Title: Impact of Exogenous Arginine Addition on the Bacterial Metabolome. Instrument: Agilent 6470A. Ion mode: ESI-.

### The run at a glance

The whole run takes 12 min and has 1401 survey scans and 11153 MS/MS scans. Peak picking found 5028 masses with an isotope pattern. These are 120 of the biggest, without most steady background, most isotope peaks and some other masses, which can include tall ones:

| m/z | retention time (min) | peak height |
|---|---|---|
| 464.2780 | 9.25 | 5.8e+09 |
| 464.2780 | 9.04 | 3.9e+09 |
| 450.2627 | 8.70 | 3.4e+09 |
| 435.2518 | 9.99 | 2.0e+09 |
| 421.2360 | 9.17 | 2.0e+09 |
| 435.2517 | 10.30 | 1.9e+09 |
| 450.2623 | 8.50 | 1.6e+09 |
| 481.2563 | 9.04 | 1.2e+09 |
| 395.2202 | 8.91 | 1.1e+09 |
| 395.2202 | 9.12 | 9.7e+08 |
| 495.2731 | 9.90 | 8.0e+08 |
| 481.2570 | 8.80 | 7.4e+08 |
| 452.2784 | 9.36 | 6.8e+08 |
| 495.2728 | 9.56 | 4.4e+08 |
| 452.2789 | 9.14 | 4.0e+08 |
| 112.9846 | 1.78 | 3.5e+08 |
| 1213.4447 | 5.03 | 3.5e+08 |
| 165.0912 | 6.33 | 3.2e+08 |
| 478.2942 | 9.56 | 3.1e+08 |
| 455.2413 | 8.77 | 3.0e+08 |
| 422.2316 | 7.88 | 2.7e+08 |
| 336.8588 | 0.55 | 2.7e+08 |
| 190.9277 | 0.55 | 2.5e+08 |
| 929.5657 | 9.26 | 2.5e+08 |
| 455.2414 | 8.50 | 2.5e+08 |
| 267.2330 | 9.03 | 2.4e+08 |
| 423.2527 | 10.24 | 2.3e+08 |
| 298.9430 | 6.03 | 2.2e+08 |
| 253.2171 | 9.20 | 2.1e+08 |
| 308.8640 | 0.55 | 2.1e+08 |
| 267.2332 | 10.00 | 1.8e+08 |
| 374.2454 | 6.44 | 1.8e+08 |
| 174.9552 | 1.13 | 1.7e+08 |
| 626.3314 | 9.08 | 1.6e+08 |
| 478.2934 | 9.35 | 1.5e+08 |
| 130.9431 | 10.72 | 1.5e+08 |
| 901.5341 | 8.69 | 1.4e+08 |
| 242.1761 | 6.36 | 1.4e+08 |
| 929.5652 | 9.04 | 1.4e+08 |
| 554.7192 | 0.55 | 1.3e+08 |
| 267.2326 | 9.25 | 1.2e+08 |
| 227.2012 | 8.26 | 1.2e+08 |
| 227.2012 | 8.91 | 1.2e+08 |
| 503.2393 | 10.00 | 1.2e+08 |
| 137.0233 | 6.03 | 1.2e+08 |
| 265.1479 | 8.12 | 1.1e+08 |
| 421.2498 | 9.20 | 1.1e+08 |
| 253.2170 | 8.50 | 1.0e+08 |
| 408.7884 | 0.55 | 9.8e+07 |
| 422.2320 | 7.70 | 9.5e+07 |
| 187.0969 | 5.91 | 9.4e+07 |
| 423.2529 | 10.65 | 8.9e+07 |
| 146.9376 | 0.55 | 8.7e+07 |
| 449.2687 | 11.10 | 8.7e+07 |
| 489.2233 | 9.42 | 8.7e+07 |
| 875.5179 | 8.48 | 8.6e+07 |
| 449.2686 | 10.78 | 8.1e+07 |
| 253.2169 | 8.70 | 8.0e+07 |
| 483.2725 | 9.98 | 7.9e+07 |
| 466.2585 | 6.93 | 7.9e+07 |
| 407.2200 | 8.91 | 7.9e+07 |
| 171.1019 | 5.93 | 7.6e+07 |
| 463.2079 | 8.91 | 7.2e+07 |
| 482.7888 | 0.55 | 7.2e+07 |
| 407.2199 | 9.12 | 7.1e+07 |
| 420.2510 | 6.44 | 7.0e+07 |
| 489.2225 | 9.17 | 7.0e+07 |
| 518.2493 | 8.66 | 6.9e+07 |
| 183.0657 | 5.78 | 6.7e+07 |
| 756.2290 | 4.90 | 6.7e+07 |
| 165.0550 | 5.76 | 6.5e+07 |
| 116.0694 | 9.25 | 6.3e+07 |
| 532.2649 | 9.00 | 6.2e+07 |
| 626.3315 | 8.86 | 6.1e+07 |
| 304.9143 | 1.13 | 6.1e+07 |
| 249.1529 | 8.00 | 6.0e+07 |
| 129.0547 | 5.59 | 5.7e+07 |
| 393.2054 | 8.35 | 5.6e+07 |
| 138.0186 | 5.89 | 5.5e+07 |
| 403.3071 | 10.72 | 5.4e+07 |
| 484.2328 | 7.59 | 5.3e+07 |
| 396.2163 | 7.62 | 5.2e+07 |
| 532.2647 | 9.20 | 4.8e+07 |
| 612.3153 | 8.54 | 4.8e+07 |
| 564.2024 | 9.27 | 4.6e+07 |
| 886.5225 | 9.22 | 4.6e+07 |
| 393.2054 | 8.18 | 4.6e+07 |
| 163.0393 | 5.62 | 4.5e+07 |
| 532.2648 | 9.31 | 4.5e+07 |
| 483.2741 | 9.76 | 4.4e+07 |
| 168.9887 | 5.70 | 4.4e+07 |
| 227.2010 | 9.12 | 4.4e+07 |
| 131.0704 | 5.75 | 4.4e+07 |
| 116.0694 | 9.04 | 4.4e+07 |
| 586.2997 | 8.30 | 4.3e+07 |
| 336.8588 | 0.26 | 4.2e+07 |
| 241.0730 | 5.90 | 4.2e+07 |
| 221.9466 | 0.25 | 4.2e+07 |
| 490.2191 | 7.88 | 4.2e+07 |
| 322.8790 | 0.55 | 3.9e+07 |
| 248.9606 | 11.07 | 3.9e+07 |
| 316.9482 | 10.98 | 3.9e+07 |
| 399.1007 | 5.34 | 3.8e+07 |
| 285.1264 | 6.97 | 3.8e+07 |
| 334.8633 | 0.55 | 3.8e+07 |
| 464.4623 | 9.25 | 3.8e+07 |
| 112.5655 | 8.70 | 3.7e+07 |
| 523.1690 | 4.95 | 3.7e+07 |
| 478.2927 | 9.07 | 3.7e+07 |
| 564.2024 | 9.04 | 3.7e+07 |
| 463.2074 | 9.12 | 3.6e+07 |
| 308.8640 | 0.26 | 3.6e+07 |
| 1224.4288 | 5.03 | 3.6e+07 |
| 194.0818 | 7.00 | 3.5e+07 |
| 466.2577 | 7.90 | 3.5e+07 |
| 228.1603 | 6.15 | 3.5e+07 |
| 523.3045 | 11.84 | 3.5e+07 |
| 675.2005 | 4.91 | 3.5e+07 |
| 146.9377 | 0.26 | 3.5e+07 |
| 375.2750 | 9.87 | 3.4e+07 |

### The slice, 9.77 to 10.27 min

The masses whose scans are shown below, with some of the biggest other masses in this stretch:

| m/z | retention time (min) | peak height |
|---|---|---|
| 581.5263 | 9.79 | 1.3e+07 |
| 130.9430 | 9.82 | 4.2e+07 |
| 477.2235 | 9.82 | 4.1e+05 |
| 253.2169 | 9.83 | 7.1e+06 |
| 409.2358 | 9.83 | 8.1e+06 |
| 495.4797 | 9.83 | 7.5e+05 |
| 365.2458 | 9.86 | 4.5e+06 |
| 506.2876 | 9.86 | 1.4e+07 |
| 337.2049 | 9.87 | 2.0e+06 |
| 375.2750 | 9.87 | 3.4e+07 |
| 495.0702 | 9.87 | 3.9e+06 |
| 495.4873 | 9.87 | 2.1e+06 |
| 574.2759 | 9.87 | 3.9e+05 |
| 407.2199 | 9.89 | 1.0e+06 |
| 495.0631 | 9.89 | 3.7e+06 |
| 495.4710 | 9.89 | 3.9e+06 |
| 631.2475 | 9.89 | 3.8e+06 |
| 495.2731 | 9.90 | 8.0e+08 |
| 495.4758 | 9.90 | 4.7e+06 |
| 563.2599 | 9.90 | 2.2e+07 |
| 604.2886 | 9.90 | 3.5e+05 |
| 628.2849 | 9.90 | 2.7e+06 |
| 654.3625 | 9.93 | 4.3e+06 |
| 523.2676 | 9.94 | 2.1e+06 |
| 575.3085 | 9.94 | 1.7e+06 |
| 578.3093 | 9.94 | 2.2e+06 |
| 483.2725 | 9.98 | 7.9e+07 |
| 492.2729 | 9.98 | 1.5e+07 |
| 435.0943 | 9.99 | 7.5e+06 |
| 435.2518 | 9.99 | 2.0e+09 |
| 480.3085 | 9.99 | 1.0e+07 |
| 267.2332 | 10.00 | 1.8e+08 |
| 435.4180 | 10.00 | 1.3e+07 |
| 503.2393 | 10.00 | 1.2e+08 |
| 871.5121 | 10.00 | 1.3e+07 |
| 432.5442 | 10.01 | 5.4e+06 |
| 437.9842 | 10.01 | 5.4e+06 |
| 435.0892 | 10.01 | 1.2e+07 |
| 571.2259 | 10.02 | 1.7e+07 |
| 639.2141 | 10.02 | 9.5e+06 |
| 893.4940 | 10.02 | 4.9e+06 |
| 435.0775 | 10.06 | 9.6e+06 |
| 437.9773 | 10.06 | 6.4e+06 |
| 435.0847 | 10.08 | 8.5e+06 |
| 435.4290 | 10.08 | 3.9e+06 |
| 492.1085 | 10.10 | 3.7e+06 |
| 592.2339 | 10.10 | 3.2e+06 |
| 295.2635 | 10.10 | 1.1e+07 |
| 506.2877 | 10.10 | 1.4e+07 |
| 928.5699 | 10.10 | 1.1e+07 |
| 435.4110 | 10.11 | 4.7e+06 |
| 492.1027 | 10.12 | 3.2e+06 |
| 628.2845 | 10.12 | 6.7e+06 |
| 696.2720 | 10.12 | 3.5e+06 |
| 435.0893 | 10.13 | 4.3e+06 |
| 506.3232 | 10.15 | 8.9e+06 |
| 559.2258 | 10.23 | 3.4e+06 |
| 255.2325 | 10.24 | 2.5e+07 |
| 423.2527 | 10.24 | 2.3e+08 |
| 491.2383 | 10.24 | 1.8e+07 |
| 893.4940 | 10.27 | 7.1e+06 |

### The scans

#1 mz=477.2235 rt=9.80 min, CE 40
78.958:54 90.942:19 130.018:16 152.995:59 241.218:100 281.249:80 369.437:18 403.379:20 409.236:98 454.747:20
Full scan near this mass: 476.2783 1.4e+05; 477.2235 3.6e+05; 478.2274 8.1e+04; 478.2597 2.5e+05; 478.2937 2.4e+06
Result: A weak lead: LPG 14:0, C20H41O9P, [M+Na-2H]-. Another ion of the same compound would help confirm this.
Peak formulas, by exact mass: 281.249 = C18H33O2- (C2H6NaO7P lost); 241.218 = C15H29O2-; 78.958 = O3P-

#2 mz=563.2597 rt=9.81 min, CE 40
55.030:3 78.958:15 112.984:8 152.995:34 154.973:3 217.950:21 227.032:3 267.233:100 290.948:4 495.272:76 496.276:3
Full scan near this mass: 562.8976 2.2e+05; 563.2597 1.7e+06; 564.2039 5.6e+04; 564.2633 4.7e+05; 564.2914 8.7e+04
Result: Likely the lipid LPG 17:1 (C23H45O9P, [M-H+HCOONa]-). Another ion of the same compound would help confirm this.
Peak formulas, by exact mass: 267.233 = C17H31O2-; 112.984 = C2H2NaO4-; 78.958 = O3P-

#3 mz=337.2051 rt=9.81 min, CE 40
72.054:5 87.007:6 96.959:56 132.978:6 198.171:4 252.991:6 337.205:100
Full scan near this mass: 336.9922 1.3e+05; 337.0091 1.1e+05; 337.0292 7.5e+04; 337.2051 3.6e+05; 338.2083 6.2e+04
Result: [M-H]- of C16H34O5S; probably 2-tetradecoxyethyl hydrogen sulfate, CCCCCCCCCCCCCCOCCOS(=O)(=O)O or a near isomer. Class: Organic sulfuric acids and derivatives. This scan alone may not settle the call.
Peak formulas, by exact mass: 337.205 = C16H33O5S- precursor; 96.959 = HO4S-; 87.007 = C3H3O3-

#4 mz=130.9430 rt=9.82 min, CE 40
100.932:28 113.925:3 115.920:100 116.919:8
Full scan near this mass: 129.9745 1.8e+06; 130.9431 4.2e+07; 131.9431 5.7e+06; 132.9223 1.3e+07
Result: Likely inorganic or metal-containing ion.

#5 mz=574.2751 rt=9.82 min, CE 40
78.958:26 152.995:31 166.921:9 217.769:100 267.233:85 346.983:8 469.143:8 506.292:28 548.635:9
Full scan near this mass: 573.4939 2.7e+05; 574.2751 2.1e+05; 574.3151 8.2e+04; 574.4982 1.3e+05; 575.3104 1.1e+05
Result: Best ion formula, uncertain: C27H45NO10P-. Another ion of the same compound would help confirm this. The spectrum may be mixed.
Peak formulas, by exact mass: 267.233 = C17H31O2-; 152.995 = C3H6O5P-; 78.958 = O3P-

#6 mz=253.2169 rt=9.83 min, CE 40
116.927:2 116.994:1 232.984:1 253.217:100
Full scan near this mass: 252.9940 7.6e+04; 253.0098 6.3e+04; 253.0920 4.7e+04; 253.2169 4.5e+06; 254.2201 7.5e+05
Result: Best ion formula, uncertain: C16H29O2-. This scan alone may not settle the call.

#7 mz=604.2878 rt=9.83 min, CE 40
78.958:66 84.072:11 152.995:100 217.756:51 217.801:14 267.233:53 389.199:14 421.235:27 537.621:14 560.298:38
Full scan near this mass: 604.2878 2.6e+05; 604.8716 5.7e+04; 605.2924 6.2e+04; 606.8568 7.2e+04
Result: Best ion formula, uncertain: C28H47NO11P-. Class: Glycerophospholipids.
Peak formulas, by exact mass: 560.298 = C27H47NO9P- (CO2 lost); 267.233 = C17H31O2-; 152.995 = C3H6O5P-; 78.958 = O3P-

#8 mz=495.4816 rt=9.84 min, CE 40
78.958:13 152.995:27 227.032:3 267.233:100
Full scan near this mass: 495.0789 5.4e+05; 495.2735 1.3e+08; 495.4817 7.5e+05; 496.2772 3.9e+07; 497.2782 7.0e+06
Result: Tentative formulas, best first: C32H63O3-, score 0.26. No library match. The spectrum may be mixed.

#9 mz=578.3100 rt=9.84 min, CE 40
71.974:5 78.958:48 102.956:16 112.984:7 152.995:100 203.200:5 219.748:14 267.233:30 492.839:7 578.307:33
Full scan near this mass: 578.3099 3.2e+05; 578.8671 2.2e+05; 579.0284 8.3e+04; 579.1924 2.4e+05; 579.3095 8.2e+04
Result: Likely formula C27H50NO10P ([M-H]-, ion C27H49NO10P-). Class: Glycerophospholipids.
Peak formulas, by exact mass: 578.307 = C27H49NO10P- precursor; 267.233 = C17H31O2-; 203.200 = C12H27O2-; 152.995 = C3H6O5P-; 78.958 = O3P-
Chance of each structure for C27H50NO10P [M-H]-: CCCCCCCC=CCCCCCCCC(=O)OCC(O)COP(=O)(O)OCC(NC(=O)CCC)C(=O)O, p=16%; not listed, p=84%

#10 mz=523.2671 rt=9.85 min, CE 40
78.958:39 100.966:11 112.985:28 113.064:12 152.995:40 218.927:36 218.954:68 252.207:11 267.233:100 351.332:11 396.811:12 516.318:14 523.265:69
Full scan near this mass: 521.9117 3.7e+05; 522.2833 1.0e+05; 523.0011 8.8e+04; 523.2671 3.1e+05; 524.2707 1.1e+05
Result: Best ion formula, uncertain: C24H44O10P-.
Peak formulas, by exact mass: 523.265 = C24H44O10P- precursor; 267.233 = C17H31O2-; 152.995 = C3H6O5P-; 78.958 = O3P-

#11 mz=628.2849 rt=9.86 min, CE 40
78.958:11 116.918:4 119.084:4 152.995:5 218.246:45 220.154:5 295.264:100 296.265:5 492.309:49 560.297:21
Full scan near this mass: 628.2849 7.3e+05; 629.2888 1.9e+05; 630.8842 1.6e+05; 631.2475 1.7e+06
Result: Best ion formula, uncertain: C28H48NNaO11P-. Another ion of the same compound would help confirm this.
Peak formulas, by exact mass: 295.264 = C19H35O2-; 220.154 = C10H22NO4-; 78.958 = O3P-

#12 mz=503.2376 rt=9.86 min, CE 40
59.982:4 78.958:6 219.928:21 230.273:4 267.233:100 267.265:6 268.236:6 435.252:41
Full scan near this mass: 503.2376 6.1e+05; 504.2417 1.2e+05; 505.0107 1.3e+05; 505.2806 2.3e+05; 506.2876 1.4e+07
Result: Likely the lipid LPA 18:1 (C21H41O7P, [M-H+HCOONa]-). Another ion of the same compound would help confirm this.
Peak formulas, by exact mass: 267.233 = C17H31O2-; 78.958 = O3P-

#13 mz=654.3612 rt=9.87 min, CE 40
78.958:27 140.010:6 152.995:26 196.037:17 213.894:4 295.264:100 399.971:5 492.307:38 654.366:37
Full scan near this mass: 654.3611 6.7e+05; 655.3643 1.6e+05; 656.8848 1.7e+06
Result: Neutral losses: C6H10O5 to 492.307. Tentative formulas, best first: C30H57NO12P-, score 0.56. If right, neutral C30H58NO12P, [M-H]-. Under C30H57NO12P-: peaks explained: 492.307 C24H47NO7P-, 295.264 C19H35O2-, 196.037 C5H11NO5P-, 152.995 C3H6O5P-, 140.010 C2H7NO4P-, 78.958 O3P-. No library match.

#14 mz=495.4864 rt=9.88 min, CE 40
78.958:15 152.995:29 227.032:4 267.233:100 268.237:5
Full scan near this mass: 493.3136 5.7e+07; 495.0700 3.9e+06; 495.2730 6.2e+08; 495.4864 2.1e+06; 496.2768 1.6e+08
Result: Tentative formulas, best first: C31H63N2O2-, score 0.17. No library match. The spectrum may be mixed.

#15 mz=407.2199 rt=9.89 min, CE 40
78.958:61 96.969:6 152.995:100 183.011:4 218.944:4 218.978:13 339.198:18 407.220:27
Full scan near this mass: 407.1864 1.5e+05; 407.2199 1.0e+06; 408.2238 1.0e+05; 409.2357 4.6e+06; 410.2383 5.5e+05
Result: A weak lead: LPA 16:1, C19H37O7P, [M-H]-.
Peak formulas, by exact mass: 407.220 = C19H36O7P- precursor; 152.995 = C3H6O5P-; 96.969 = H2O4P-; 78.958 = O3P-

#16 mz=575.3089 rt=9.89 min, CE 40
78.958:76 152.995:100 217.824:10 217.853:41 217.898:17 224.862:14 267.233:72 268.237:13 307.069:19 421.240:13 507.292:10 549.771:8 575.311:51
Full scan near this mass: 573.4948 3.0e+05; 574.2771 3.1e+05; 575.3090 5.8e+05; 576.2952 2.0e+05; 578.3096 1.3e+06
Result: Best ion formula, uncertain: C27H48N2O9P-.
Peak formulas, by exact mass: 575.311 = C27H48N2O9P- precursor; 267.233 = C17H31O2-; 78.958 = O3P-

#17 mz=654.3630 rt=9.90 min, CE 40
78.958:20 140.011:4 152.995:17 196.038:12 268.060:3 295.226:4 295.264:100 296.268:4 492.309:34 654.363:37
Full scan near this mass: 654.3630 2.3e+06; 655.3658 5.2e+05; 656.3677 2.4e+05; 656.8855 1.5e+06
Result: Neutral losses: C6H10O5 to 492.309. Tentative formulas, best first: C30H57NO12P-, score 0.42. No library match.

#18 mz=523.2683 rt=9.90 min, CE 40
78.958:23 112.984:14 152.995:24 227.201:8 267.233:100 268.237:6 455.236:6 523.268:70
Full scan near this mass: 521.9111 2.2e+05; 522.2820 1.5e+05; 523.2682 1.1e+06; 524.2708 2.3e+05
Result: Best ion formula, uncertain: C24H44O10P-.
Peak formulas, by exact mass: 523.268 = C24H44O10P- precursor; 455.236 = C20H40O9P- (C4H4O lost); 267.233 = C17H31O2-; 227.201 = C14H27O2-; 152.995 = C3H6O5P-; 78.958 = O3P-

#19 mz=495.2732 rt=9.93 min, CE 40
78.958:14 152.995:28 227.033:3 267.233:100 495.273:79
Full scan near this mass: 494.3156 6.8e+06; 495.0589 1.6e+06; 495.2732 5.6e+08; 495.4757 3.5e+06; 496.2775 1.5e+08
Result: Elutes with scan 2, and together they fit one molecule, C23H45O9P, as [M-H+HCOONa]- there and [M-H]- here. lysophosphatidylglycerol; LPG 17:1; C23H45O9P; [M-H]-. Double-bond position and branching are not determined.
Peak formulas, by exact mass: 495.273 = C23H44O9P- precursor; 267.233 = C17H31O2-; 152.995 = C3H6O5P-; 78.958 = O3P-

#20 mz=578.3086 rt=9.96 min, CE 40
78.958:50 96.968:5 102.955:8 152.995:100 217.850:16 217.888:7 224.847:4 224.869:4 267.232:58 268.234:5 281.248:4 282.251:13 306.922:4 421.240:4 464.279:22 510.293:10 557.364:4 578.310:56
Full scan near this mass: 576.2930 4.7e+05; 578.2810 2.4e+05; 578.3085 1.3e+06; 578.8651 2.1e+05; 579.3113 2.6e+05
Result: [M-H]- of PS 21:1, C27H50NO10P.
Peak formulas, by exact mass: 578.310 = C27H49NO10P- precursor; 464.279 = C22H43NO7P- (C5H6O3 lost); 281.248 = C18H33O2-; 267.232 = C17H31O2-; 152.995 = C3H6O5P-; 96.968 = H2O4P-; 78.958 = O3P-

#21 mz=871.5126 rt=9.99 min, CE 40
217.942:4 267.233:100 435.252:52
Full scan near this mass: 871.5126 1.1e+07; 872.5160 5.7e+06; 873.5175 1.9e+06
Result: Elutes with scan 12, and together they fit one molecule, C21H41O7P, as [M-H+HCOONa]- there and [2M-H]- here. So this ion is probably C42H81O14P2-.
Peak formulas, by exact mass: 267.233 = C17H31O2-

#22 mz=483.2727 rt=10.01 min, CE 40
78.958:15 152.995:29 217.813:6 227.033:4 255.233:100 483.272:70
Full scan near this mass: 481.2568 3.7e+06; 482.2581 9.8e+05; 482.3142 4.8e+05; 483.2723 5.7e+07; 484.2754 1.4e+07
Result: Fragments are those of a lysophosphatidylglycerol. Mass fits LPG 16:0, C22H45O9P, as [M-H]-. Branching and the place of the chain on the backbone are not determined.
Peak formulas, by exact mass: 483.272 = C22H44O9P- precursor; 255.233 = C16H31O2-; 152.995 = C3H6O5P-; 78.958 = O3P-

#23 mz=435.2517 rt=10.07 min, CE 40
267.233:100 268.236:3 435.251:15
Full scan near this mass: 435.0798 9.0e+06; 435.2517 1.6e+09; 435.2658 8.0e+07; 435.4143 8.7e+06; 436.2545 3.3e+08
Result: This mass peaks at the same time as that of scan 12, and together they fit one molecule, C21H41O7P, as [M-H+HCOONa]- there and [M-H]- here. [M-H]- of LPA 18:1, C21H41O7P.
Peak formulas, by exact mass: 435.251 = C21H40O7P- precursor; 267.233 = C17H31O2- (C4H9O5P lost)

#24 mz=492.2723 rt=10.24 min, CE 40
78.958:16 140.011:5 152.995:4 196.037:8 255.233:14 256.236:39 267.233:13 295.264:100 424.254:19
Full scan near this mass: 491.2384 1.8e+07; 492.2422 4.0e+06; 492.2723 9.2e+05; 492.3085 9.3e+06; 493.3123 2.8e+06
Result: Best ion formula, uncertain: C23H43NO8P-. The spectrum may be mixed.
Peak formulas, by exact mass: 295.264 = C19H35O2- (C4H8NO6P lost); 267.233 = C17H31O2-; 255.233 = C16H31O2-; 196.037 = C5H11NO5P-; 152.995 = C3H6O5P-; 140.011 = C2H7NO4P-; 78.958 = O3P-
Chance of each structure for C23H44NO8P [M-H]-: CCCCCCC=CCCCCCCCC(=O)NCCOP(=O)(O)OCC(O)COC(C)=O, p=4%; CCCCCCCCC=CCCCCCCCC(=O)OCCOP(=O)(O)OCC(N)C(=O)O, p=4%; CCCCCCC1CC1CCCCCCCC(=O)OCC(COP(=O)(O)OCCN)OC=O (in silico), p=3%; not listed, p=89%

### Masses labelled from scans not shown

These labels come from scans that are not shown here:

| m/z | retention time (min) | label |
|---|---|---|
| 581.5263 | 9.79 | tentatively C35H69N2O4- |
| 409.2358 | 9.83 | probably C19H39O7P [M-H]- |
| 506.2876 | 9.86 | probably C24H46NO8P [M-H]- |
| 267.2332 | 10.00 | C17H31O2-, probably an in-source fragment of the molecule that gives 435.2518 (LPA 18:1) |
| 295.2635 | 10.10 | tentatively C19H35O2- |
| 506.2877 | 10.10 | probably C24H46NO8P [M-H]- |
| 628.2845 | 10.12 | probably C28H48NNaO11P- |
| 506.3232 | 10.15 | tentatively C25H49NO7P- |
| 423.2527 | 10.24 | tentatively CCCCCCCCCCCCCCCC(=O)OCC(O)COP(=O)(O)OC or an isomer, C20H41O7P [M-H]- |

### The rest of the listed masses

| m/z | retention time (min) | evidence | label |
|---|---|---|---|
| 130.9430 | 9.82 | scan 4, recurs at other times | probably an inorganic or metal-containing ion (perhaps background, or a peak's tail) |
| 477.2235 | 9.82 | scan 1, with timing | tentatively LPG 14:0, C20H41O9P [M+Na-2H]-, though it may just be [M-H+HCOONa]- of the molecule that gives 409.2358 (C19H39O7P) |
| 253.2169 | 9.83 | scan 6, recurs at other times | tentatively C16H29O2- (perhaps background, or a peak's tail) |
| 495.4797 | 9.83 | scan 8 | unknown |
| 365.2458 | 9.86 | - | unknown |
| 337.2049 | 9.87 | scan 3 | likely 2-tetradecoxyethyl hydrogen sulfate or an isomer, C16H34O5S [M-H]-, usually a lab contaminant |
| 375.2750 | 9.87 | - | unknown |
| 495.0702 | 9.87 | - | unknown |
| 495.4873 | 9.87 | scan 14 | unknown |
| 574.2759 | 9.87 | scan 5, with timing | tentatively C27H45NO10P- (the spectrum may be mixed), though it may just be [M-H+HCOONa]- of the molecule that gives 506.2876 (C24H46NO8P) |
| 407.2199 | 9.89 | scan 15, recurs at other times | tentatively LPA 16:1, C19H37O7P [M-H]- (perhaps background, or a peak's tail) |
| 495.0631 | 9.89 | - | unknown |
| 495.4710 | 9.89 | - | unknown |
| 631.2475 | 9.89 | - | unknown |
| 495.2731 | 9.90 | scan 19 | LPG 17:1, C23H45O9P [M-H]- |
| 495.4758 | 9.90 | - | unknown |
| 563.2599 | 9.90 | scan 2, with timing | probably [M-H+HCOONa]- of the molecule that gives 495.2731 (LPG 17:1) |
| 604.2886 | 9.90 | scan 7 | tentatively C28H47NO11P- |
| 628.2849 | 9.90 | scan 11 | tentatively C28H48NNaO11P- |
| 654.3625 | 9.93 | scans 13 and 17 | unknown |
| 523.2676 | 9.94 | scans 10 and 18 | tentatively C24H44O10P- |
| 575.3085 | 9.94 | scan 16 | tentatively C27H48N2O9P- |
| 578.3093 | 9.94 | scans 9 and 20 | PS 21:1, C27H50NO10P [M-H]- |
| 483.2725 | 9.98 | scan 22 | LPG 16:0, C22H45O9P [M-H]- |
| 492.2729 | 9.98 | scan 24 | tentatively C23H43NO8P- (the spectrum may be mixed) |
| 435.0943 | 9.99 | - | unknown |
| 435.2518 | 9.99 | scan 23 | LPA 18:1, C21H41O7P [M-H]- |
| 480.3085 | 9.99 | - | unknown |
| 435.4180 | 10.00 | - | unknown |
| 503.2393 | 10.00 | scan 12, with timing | probably [M-H+HCOONa]- of the molecule that gives 435.2518 (LPA 18:1) |
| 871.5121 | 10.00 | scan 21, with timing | probably [2M-H]- of the molecule that gives 435.2518 (LPA 18:1) |
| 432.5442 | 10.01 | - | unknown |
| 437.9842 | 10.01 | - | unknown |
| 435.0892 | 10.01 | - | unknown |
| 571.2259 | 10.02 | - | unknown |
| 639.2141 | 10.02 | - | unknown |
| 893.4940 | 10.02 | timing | probably [2M+Na-2H]- of the molecule that gives 435.2518 (LPA 18:1) |
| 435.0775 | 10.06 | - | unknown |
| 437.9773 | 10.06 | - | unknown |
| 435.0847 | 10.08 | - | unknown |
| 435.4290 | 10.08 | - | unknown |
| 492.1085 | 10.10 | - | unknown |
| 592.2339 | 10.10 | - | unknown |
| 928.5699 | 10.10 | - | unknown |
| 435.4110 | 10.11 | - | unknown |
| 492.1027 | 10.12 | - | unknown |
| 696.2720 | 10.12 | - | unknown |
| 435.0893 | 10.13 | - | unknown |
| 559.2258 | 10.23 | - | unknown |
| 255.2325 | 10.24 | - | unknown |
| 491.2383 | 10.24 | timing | probably [M-H+HCOONa]- of the molecule that gives 423.2527 (tentatively CCCCCCCCCCCCCCCC(=O)OCC(O)COP(=O)(O)OC or an isomer) |
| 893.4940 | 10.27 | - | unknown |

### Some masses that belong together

- At 9.90 min, 2 masses probably come from one molecule, LPG 17:1 (C23H45O9P): 495.2731 [M-H]- and 563.2599 [M-H+HCOONa]-.
- At 9.99 min, 5 masses probably come from one molecule, LPA 18:1 (C21H41O7P): 435.2518 [M-H]-, 503.2393 [M-H+HCOONa]-, 871.5121 [2M-H]-, 893.4940 [2M+Na-2H]- and 267.2332 fragment.
- At 10.24 min, 2 masses probably come from one molecule, tentatively CCCCCCCCCCCCCCCC(=O)OCC(O)COP(=O)(O)OC or an isomer (C20H41O7P): 423.2527 [M-H]- and 491.2383 [M-H+HCOONa]-.